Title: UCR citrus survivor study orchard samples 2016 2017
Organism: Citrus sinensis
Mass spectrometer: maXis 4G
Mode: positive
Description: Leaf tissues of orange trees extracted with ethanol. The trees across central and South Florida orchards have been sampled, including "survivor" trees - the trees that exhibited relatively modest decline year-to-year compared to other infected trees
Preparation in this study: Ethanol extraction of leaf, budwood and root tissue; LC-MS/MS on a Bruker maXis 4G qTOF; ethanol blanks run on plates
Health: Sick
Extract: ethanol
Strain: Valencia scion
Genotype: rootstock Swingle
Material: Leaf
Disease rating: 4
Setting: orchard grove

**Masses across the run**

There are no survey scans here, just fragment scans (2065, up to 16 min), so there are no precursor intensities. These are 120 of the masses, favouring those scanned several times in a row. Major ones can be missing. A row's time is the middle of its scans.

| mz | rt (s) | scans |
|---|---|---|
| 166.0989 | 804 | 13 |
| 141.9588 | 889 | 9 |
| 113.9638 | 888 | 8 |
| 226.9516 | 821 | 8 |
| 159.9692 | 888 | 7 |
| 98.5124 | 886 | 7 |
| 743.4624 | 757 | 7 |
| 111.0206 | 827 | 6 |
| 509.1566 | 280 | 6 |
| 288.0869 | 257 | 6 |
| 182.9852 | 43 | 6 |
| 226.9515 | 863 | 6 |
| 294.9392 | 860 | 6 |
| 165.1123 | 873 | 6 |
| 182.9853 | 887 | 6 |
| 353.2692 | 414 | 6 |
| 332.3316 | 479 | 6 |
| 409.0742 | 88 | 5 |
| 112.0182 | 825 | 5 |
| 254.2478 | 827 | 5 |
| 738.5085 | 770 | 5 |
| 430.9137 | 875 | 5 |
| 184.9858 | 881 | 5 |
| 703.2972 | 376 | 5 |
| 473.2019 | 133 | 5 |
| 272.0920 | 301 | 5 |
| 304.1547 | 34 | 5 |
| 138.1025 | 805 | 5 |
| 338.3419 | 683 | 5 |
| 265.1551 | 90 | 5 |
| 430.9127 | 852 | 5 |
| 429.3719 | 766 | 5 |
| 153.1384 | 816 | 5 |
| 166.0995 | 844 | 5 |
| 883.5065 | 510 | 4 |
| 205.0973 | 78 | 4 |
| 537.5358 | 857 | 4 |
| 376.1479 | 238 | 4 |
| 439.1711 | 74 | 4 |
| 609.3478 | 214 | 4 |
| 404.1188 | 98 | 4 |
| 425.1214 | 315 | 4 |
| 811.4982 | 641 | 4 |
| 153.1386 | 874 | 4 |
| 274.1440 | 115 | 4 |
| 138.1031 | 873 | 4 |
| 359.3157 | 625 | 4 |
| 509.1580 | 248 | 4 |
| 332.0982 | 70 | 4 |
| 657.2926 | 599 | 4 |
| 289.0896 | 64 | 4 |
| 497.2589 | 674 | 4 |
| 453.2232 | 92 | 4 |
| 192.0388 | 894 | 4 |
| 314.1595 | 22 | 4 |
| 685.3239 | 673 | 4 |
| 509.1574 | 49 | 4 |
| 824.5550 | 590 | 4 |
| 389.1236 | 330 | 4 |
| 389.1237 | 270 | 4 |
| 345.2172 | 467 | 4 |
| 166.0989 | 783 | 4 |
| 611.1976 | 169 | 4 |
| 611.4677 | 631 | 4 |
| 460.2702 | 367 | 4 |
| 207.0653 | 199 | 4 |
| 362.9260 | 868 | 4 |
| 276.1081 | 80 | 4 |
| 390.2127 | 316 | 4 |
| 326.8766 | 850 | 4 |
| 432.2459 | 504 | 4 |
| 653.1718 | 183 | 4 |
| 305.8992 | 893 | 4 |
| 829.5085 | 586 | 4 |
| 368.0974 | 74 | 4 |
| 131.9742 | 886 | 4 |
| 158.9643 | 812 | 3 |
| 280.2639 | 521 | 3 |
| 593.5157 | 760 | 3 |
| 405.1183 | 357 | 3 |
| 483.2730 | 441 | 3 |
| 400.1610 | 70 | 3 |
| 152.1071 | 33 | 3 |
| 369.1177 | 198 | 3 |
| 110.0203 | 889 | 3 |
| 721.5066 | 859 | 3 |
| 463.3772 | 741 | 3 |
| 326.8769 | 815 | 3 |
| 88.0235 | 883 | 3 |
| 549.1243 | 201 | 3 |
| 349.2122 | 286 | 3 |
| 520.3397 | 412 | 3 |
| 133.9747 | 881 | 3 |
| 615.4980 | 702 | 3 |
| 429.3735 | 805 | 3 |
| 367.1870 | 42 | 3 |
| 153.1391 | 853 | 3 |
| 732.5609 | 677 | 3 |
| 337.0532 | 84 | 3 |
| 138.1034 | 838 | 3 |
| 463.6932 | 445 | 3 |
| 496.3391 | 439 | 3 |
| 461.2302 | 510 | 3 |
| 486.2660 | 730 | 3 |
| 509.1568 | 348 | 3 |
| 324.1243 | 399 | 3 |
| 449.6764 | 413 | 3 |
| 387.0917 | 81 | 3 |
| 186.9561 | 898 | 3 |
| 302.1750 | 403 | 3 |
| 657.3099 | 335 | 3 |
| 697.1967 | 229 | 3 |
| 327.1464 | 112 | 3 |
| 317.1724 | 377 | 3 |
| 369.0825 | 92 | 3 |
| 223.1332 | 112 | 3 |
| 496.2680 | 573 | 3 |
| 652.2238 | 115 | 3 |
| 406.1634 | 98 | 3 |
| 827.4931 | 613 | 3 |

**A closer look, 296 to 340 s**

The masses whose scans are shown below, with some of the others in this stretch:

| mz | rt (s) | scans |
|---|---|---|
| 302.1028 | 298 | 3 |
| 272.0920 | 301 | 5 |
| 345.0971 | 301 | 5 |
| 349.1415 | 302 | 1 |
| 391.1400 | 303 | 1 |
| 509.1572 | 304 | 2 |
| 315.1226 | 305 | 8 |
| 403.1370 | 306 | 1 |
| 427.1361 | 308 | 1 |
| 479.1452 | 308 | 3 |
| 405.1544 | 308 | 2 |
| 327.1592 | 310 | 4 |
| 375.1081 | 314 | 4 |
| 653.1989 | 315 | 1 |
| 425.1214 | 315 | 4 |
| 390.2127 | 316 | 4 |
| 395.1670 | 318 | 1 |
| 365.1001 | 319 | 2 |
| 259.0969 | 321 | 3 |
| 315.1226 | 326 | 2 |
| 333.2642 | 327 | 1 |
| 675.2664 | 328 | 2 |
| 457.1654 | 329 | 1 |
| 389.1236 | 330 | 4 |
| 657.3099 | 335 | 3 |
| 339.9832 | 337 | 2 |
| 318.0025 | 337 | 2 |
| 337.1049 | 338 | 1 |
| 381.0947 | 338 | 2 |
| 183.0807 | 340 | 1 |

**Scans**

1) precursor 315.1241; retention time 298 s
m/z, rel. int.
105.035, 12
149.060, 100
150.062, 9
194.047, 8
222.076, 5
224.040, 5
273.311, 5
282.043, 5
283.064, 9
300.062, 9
Ion formula probably C18H19O5+. This scan alone may not settle the call. (p = 0.79).
Peaks: 149.060: C9H9O2+

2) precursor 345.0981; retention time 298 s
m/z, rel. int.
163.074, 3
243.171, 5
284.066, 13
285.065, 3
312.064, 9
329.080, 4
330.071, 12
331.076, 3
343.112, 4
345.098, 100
Likely formula C18H16O7 ([M+H]+, ion C18H17O7+).

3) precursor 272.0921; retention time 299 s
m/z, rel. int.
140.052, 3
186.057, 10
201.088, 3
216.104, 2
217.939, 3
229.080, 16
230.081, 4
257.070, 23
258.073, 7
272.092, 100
Ion formula probably C15H14NO4+. This scan alone may not settle the call.

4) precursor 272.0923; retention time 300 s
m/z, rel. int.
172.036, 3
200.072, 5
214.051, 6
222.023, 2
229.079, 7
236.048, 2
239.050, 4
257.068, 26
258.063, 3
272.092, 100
Likely formula C15H13NO4 ([M+H]+, ion C15H14NO4+). (p = 0.80).
Peaks: 272.092: precursor; 214.051: C12H8NO3+ (loss of C3H6O); 200.072: C12H10NO2+ (loss of C3H4O2)

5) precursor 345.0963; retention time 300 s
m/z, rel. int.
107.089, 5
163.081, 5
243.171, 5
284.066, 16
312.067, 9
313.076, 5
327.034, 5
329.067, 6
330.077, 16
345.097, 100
Likely formula C18H16O7 ([M+H]+, ion C18H17O7+).

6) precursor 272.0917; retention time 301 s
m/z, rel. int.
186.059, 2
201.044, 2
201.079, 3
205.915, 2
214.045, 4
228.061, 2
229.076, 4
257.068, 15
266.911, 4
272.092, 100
Likely formula C15H13NO4 ([M+H]+, ion C15H14NO4+).

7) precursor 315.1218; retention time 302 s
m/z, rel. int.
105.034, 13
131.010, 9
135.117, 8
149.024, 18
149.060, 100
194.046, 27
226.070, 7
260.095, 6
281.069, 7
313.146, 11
Ion formula probably C18H19O5+. (p = 0.60).
Candidates for C18H18O5 [M+H]+, with the chance of each: Diethylene glycol dibenzoate, O=C(OCCOCCOC(=O)c1ccccc1)c1ccccc1 0.43; something else 0.57
Peaks: 149.060: C9H9O2+; 149.024: C8H5O3+; 135.117: C10H15+; 105.034: C7H5O+

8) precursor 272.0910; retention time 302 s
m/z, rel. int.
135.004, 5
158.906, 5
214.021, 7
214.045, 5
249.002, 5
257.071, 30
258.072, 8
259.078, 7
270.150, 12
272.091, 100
Ion formula probably C15H14NO4+. This scan alone may not settle the call.

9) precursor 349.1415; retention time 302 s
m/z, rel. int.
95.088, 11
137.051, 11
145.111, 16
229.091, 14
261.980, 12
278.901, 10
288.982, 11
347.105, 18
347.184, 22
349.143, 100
Ion formula probably C20H22NaO4+. This ion alone may not settle the call. Some main peaks are unassigned, so the spectrum may be mixed.

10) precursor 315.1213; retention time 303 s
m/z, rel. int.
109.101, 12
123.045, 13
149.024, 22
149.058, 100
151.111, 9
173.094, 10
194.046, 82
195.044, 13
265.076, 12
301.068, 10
Tentatively Diethylene glycol dibenzoate, O=C(OCCOCCOC(=O)c1ccccc1)c1ccccc1 (C18H18O5, [M+H]+). This scan alone may not settle the call. (p = 0.53).
Candidates for C18H18O5 [M+H]+, with the chance of each: Diethylene glycol dibenzoate, O=C(OCCOCCOC(=O)c1ccccc1)c1ccccc1 0.53; something else 0.47
Peaks: 195.044: C13H7O2+; 151.111: C10H15O+; 149.058: C9H9O2+; 149.024: C8H5O3+; 123.045: C7H7O2+; 109.101: C8H13+

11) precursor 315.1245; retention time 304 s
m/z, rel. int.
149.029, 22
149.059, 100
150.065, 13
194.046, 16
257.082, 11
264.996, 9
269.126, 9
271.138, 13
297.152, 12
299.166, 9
[M+H]+ of C18H18O5, probably Diethylene glycol dibenzoate, O=C(OCCOCCOC(=O)c1ccccc1)c1ccccc1. This scan alone may not settle the call. (p = 0.83).
Candidates for C18H18O5 [M+H]+, with the chance of each: Diethylene glycol dibenzoate, O=C(OCCOCCOC(=O)c1ccccc1)c1ccccc1 0.83; something else 0.17
Peaks: 257.082: C15H13O4+ (loss of C3H6O); 149.059: C9H9O2+ (piece *CCOC(=O)c1ccccc1)

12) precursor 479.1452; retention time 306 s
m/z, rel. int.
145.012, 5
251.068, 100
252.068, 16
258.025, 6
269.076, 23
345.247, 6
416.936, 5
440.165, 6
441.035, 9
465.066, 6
Composition C28H24NaO6+; not identified further. This scan alone may not settle the call. (p = 0.97).
Peaks: 269.076: C14H14NaO4+

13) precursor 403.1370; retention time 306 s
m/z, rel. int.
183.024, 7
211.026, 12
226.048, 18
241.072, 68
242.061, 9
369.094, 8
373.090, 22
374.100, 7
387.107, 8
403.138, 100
[M+H]+ of C21H22O8; a weak lead is Nobiletin, COc1ccc(-c2cc(=O)c3c(OC)c(OC)c(OC)c(OC)c3o2)cc1OC or something close to it. (p = 0.52).
Candidates for C21H22O8 [M+H]+, with the chance of each: Nobiletin, COc1ccc(-c2cc(=O)c3c(OC)c(OC)c(OC)c(OC)c3o2)cc1OC 0.11; 2-(2,6-dimethoxyphenyl)-5,6,7,8-tetramethoxychromen-4-one, COc1cccc(OC)c1-c1cc(=O)c2c(OC)c(OC)c(OC)c(OC)c2o1 0.09; something else 0.80
Peaks: 403.138: precursor; 387.107: C20H19O8+ (loss of CH4); 373.090: C19H17O8+ (loss of C2H6); 369.094: C20H17O7+; 241.072: C11H13O6+

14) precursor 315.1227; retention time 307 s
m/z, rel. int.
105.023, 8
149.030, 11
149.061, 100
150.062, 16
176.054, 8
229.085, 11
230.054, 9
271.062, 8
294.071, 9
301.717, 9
Likely formula C18H18O5 ([M+H]+, ion C18H19O5+). (p = 0.72).
Peaks: 271.062: C15H11O5+ (loss of C3H8); 229.085: C14H13O3+ (loss of C4H6O2); 149.061: C9H9O2+

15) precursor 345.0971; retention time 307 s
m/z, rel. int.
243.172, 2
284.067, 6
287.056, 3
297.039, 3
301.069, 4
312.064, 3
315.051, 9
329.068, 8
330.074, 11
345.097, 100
[M+H]+ of C18H16O7; a weak lead is Cirsilineol, COc1cc(-c2cc(=O)c3c(O)c(OC)c(OC)cc3o2)ccc1O or something close to it. (p = 0.51).
Candidates for C18H16O7 [M+H]+, with the chance of each: Cirsilineol, COc1cc(-c2cc(=O)c3c(O)c(OC)c(OC)cc3o2)ccc1O 0.16; Eupatorin, COc1ccc(-c2cc(=O)c3c(O)c(OC)c(OC)cc3o2)cc1O 0.07; COc1cc(-c2cc(=O)c3c(O)cc(OC)c(OC)c3o2)ccc1O 0.03; something else 0.74
Peaks: 345.097: precursor; 329.068: C17H13O7+ (loss of CH4); 315.051: C16H11O7+ (loss of C2H6); 301.069: C16H13O6+ (loss of C2H4O); 297.039: C16H9O6+; 287.056: C15H11O6+ (loss of C3H6O)

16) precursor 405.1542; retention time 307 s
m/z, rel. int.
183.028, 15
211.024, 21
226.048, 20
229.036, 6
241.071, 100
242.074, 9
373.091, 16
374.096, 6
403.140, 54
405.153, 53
Likely formula C21H24O8 ([M+H]+, ion C21H25O8+). (p = 0.96).
Candidates for C21H24O8 [M+H]+, with the chance of each: Citromitin, COc1ccc(C2CC(=O)c3c(OC)c(OC)c(OC)c(OC)c3O2)cc1OC 0.41; COc1c(C)cc(C2CC(=O)c3c(OC)c(OC)c(OC)c(OC)c3O2)cc1O 0.05; COc1ccc(C=CC(=O)c2c(O)c(OC)c(OC)c(OC)c2OC)cc1OC 0.05; something else 0.49
Peaks: 405.153: precursor; 241.071: C11H13O6+; 211.024: C9H7O6+; 183.028: C8H7O5+

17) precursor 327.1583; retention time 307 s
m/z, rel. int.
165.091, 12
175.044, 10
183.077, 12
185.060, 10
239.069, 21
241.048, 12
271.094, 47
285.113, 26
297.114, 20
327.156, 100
Ion formula probably C20H23O4+. (p = 0.90).
Peaks: 327.156: precursor; 297.114: C18H17O4+ (loss of C2H6); 285.113: C17H17O4+ (loss of C3H6); 271.094: C16H15O4+ (loss of C4H8); 241.048: C14H9O4+ (loss of C6H14); 239.069: C15H11O3+ (loss of C5H12O); 185.060: C12H9O2+; 165.091: C10H13O2+

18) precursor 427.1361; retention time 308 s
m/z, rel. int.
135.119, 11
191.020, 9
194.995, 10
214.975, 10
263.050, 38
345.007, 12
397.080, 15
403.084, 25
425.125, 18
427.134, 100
Comes out with scan 16, and the two masses fit one molecule, C21H24O8, as [M+H]+ there and [M+Na]+ here. That would make the ion C21H24NaO8+.

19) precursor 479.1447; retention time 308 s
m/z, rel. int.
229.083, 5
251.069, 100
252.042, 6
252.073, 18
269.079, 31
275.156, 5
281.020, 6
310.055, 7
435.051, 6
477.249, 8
Composition C28H24NaO6+; not identified further. This scan alone may not settle the call. (p = 0.93).
Peaks: 229.083: C12H14NaO3+

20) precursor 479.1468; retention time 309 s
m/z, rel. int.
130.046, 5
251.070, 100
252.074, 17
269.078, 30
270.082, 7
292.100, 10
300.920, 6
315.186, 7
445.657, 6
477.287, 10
Composition C28H24NaO6+; not identified further. This scan alone may not settle the call. (p = 0.95).
Peaks: 269.078: C14H14NaO4+; 251.070: C16H11O3+

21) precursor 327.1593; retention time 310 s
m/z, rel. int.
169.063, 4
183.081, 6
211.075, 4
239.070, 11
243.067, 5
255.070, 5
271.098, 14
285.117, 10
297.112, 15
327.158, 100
Likely formula C20H22O4 ([M+H]+, ion C20H23O4+).

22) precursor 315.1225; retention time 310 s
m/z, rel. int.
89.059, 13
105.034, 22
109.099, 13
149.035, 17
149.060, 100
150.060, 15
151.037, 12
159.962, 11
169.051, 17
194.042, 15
[M+H]+ of C18H18O5; a weak lead is Diethylene glycol dibenzoate, O=C(OCCOCCOC(=O)c1ccccc1)c1ccccc1 or something close to it.

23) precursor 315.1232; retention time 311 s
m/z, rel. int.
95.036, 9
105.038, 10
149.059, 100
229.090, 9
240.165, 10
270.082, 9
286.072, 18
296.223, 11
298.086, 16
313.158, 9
[M+H]+ of C18H18O5; a weak lead is Diethylene glycol dibenzoate, O=C(OCCOCCOC(=O)c1ccccc1)c1ccccc1 or something close to it. This scan alone may not settle the call. (p = 0.54).
Candidates for C18H18O5 [M+H]+, with the chance of each: Diethylene glycol dibenzoate, O=C(OCCOCCOC(=O)c1ccccc1)c1ccccc1 0.31; something else 0.69
Peaks: 149.059: C9H9O2+

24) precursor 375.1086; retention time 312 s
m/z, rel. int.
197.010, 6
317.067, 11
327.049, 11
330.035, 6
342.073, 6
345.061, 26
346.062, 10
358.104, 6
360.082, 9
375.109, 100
Likely formula C19H18O8 ([M+H]+, ion C19H19O8+).

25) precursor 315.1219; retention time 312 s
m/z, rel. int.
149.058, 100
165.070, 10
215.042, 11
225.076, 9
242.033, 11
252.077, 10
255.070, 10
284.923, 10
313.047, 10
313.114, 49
Ion formula probably C18H19O5+. This scan alone may not settle the call. (p = 0.77).
Peaks: 225.076: C11H13O5+ (loss of C7H6); 165.070: C13H9+; 149.058: C9H9O2+

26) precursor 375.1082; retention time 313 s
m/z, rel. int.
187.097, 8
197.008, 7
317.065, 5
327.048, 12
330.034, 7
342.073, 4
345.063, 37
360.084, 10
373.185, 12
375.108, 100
[M+H]+ of C19H18O8; a weak lead is Gardenin D, COc1ccc(-c2cc(=O)c3c(O)c(OC)c(OC)c(OC)c3o2)cc1O or something close to it. (p = 0.51).
Peaks: 375.108: precursor; 345.063: C17H13O8+ (loss of C2H6); 327.048: C17H11O7+; 317.065: C16H13O7+ (loss of C3H6O); 197.008: C8H5O6+

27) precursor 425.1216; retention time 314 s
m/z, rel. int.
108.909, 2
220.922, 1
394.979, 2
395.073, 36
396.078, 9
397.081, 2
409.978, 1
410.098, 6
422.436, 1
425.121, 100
Likely formula C21H22O8 ([M+Na]+, ion C21H22NaO8+). This scan alone may not settle the call. (p = 0.77).
Peaks: 425.121: precursor; 395.073: C19H16NaO8+ (loss of C2H6)

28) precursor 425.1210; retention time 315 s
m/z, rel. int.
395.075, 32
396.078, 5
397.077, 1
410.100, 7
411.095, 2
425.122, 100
[M+Na]+ of C21H22O8, probably Nobiletin, COc1ccc(-c2cc(=O)c3c(OC)c(OC)c(OC)c(OC)c3o2)cc1OC. (p = 0.72).
Candidates for C21H22O8 [M+Na]+, with the chance of each: Nobiletin, COc1ccc(-c2cc(=O)c3c(OC)c(OC)c(OC)c(OC)c3o2)cc1OC 0.72; something else 0.28
Peaks: 425.122: precursor; 395.075: C19H16NaO8+ (loss of C2H6)

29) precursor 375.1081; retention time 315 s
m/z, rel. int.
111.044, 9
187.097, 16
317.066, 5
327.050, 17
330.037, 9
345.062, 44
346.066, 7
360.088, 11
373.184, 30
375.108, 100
[M+H]+ of C19H18O8; a weak lead is Gardenin D, COc1ccc(-c2cc(=O)c3c(O)c(OC)c(OC)c(OC)c3o2)cc1O or something close to it. (p = 0.51).
Peaks: 375.108: precursor; 345.062: C17H13O8+ (loss of C2H6); 327.050: C17H11O7+; 317.066: C16H13O7+ (loss of C3H6O); 111.044: C6H7O2+

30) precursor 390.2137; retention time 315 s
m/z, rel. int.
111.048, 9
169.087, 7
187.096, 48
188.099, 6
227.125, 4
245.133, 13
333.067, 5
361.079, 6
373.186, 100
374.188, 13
Likely formula C18H28O8 ([M+NH4]+, ion C18H32NO8+). This scan alone may not settle the call. (p = 0.91).
Peaks: 373.186: C18H29O8+ (loss of NH3); 227.125: C12H19O4+; 187.096: C9H15O4+; 169.087: C9H13O3+

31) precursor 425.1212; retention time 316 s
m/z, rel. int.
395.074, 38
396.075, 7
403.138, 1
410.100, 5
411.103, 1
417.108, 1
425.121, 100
[M+Na]+ of C21H22O8, probably Nobiletin, COc1ccc(-c2cc(=O)c3c(OC)c(OC)c(OC)c(OC)c3o2)cc1OC. (p = 0.71). Class: Flavonoids.
Candidates for C21H22O8 [M+Na]+, with the chance of each: Nobiletin, COc1ccc(-c2cc(=O)c3c(OC)c(OC)c(OC)c(OC)c3o2)cc1OC 0.71; something else 0.29
Peaks: 425.121: precursor; 395.074: C19H16NaO8+ (loss of C2H6)

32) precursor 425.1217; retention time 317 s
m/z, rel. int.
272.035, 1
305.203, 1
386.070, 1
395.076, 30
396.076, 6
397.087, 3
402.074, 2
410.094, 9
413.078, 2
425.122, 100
Likely formula C21H22O8 ([M+Na]+, ion C21H22NaO8+). This scan alone may not settle the call. (p = 0.75).
Peaks: 425.122: precursor; 397.087: C19H18NaO8+ (loss of C2H4); 395.076: C19H16NaO8+ (loss of C2H6)

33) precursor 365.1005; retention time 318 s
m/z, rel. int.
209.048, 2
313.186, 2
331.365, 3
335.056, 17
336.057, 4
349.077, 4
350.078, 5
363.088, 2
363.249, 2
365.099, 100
Likely formula C19H18O6 ([M+Na]+, ion C19H18NaO6+).

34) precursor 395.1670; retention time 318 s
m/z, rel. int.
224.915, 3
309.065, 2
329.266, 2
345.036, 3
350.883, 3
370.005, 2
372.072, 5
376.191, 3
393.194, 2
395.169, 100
Comes out with scan 30, and together they fit one molecule, C18H28O8, as [M+NH4]+ there and [M+Na]+ here. So this ion is probably C18H28NaO8+.

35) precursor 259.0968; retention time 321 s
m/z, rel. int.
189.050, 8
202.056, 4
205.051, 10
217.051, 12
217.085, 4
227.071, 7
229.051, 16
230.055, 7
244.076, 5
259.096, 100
Composition C15H15O4+; not identified further. This scan alone may not settle the call.

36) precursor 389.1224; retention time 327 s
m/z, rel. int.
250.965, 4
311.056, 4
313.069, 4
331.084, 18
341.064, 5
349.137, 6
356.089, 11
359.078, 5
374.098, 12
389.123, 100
[M+H]+ of C20H20O8; a weak lead is Artemetin, COc1ccc(-c2oc3cc(OC)c(OC)c(O)c3c(=O)c2OC)cc1OC or something close to it.

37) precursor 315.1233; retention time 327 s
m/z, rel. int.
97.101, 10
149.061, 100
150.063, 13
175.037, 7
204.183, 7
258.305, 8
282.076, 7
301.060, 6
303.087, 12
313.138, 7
Composition C18H19O5+; not identified further. This scan alone may not settle the call.

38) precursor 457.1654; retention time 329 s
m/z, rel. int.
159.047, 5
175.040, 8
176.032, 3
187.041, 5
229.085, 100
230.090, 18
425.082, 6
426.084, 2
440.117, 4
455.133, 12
Ion formula probably C28H25O6+. This ion alone may not settle the call. (p = 0.88).
Peaks: 229.085: C14H13O3+; 175.040: C10H7O3+

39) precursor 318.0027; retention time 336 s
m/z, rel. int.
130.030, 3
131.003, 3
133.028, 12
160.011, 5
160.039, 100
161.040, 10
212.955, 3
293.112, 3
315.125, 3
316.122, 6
Composition C11H13NO4PS2+; not identified further.

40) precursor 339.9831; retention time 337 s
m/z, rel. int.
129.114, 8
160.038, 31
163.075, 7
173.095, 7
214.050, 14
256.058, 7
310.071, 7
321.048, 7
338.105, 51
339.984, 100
Composition C11H12NNaO4PS2+; not identified further. This ion alone may not settle the call.

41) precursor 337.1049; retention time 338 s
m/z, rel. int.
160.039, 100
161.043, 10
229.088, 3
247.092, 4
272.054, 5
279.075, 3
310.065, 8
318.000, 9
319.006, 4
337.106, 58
Ion formula probably C18H18NaO5+. This ion alone may not settle the call. Some main peaks are unassigned, so the spectrum may be mixed.

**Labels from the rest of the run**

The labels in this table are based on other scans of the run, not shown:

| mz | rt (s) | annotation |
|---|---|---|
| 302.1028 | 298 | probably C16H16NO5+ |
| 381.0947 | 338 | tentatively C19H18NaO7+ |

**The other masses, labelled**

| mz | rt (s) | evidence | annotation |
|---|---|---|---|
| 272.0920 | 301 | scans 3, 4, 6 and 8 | probably C15H13NO4 [M+H]+ |
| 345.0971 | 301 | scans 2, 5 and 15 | tentatively Cirsilineol or an isomer, C18H16O7 [M+H]+ |
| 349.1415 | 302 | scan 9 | tentatively C20H22NaO4+ (the spectrum may be mixed) |
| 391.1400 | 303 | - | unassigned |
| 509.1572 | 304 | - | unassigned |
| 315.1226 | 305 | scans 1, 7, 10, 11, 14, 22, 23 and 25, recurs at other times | likely Diethylene glycol dibenzoate, C18H18O5 [M+H]+, usually a lab contaminant (perhaps background, or a peak's tail) |
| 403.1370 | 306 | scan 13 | tentatively Nobiletin or an isomer, C21H22O8 [M+H]+ |
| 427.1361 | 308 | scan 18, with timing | probably [M+Na]+ of the molecule that gives 405.1544 (C21H24O8) |
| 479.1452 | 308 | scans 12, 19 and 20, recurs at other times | probably C28H24NaO6+ (perhaps background, or a peak's tail) |
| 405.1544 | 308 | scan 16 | probably C21H24O8 [M+H]+ |
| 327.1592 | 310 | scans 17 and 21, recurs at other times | probably C20H22O4 [M+H]+ (perhaps background, or a peak's tail) |
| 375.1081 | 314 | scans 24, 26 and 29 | tentatively Gardenin D or an isomer, C19H18O8 [M+H]+ |
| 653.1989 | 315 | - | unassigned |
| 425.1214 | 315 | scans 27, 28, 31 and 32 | likely Nobiletin, C21H22O8 [M+Na]+ |
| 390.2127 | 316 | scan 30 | probably C18H28O8 [M+NH4]+ |
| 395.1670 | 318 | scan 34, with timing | probably [M+Na]+ of the molecule that gives 390.2127 (C18H28O8) |
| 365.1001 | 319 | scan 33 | probably C19H18O6 [M+Na]+ |
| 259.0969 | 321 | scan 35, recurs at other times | probably C15H15O4+ (perhaps background, or a peak's tail) |
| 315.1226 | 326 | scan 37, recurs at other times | probably C18H19O5+ (perhaps background, or a peak's tail) |
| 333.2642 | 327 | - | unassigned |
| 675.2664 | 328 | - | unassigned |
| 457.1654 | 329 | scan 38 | tentatively C28H25O6+ |
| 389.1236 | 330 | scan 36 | tentatively Artemetin or an isomer, C20H20O8 [M+H]+ |
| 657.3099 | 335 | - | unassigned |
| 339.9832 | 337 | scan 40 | probably C11H12NNaO4PS2+ |
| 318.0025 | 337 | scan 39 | probably C11H13NO4PS2+ |
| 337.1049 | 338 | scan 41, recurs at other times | tentatively C18H18NaO5+ (the spectrum may be mixed) (perhaps background, or a peak's tail) |
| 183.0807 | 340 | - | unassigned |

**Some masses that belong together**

- At 308 s, 2 masses probably come from one molecule, C21H24O8: 405.1544 [M+H]+ and 427.1361 [M+Na]+.
- At 316 s, 2 masses probably come from one molecule, C18H28O8: 390.2127 [M+NH4]+ and 395.1670 [M+Na]+.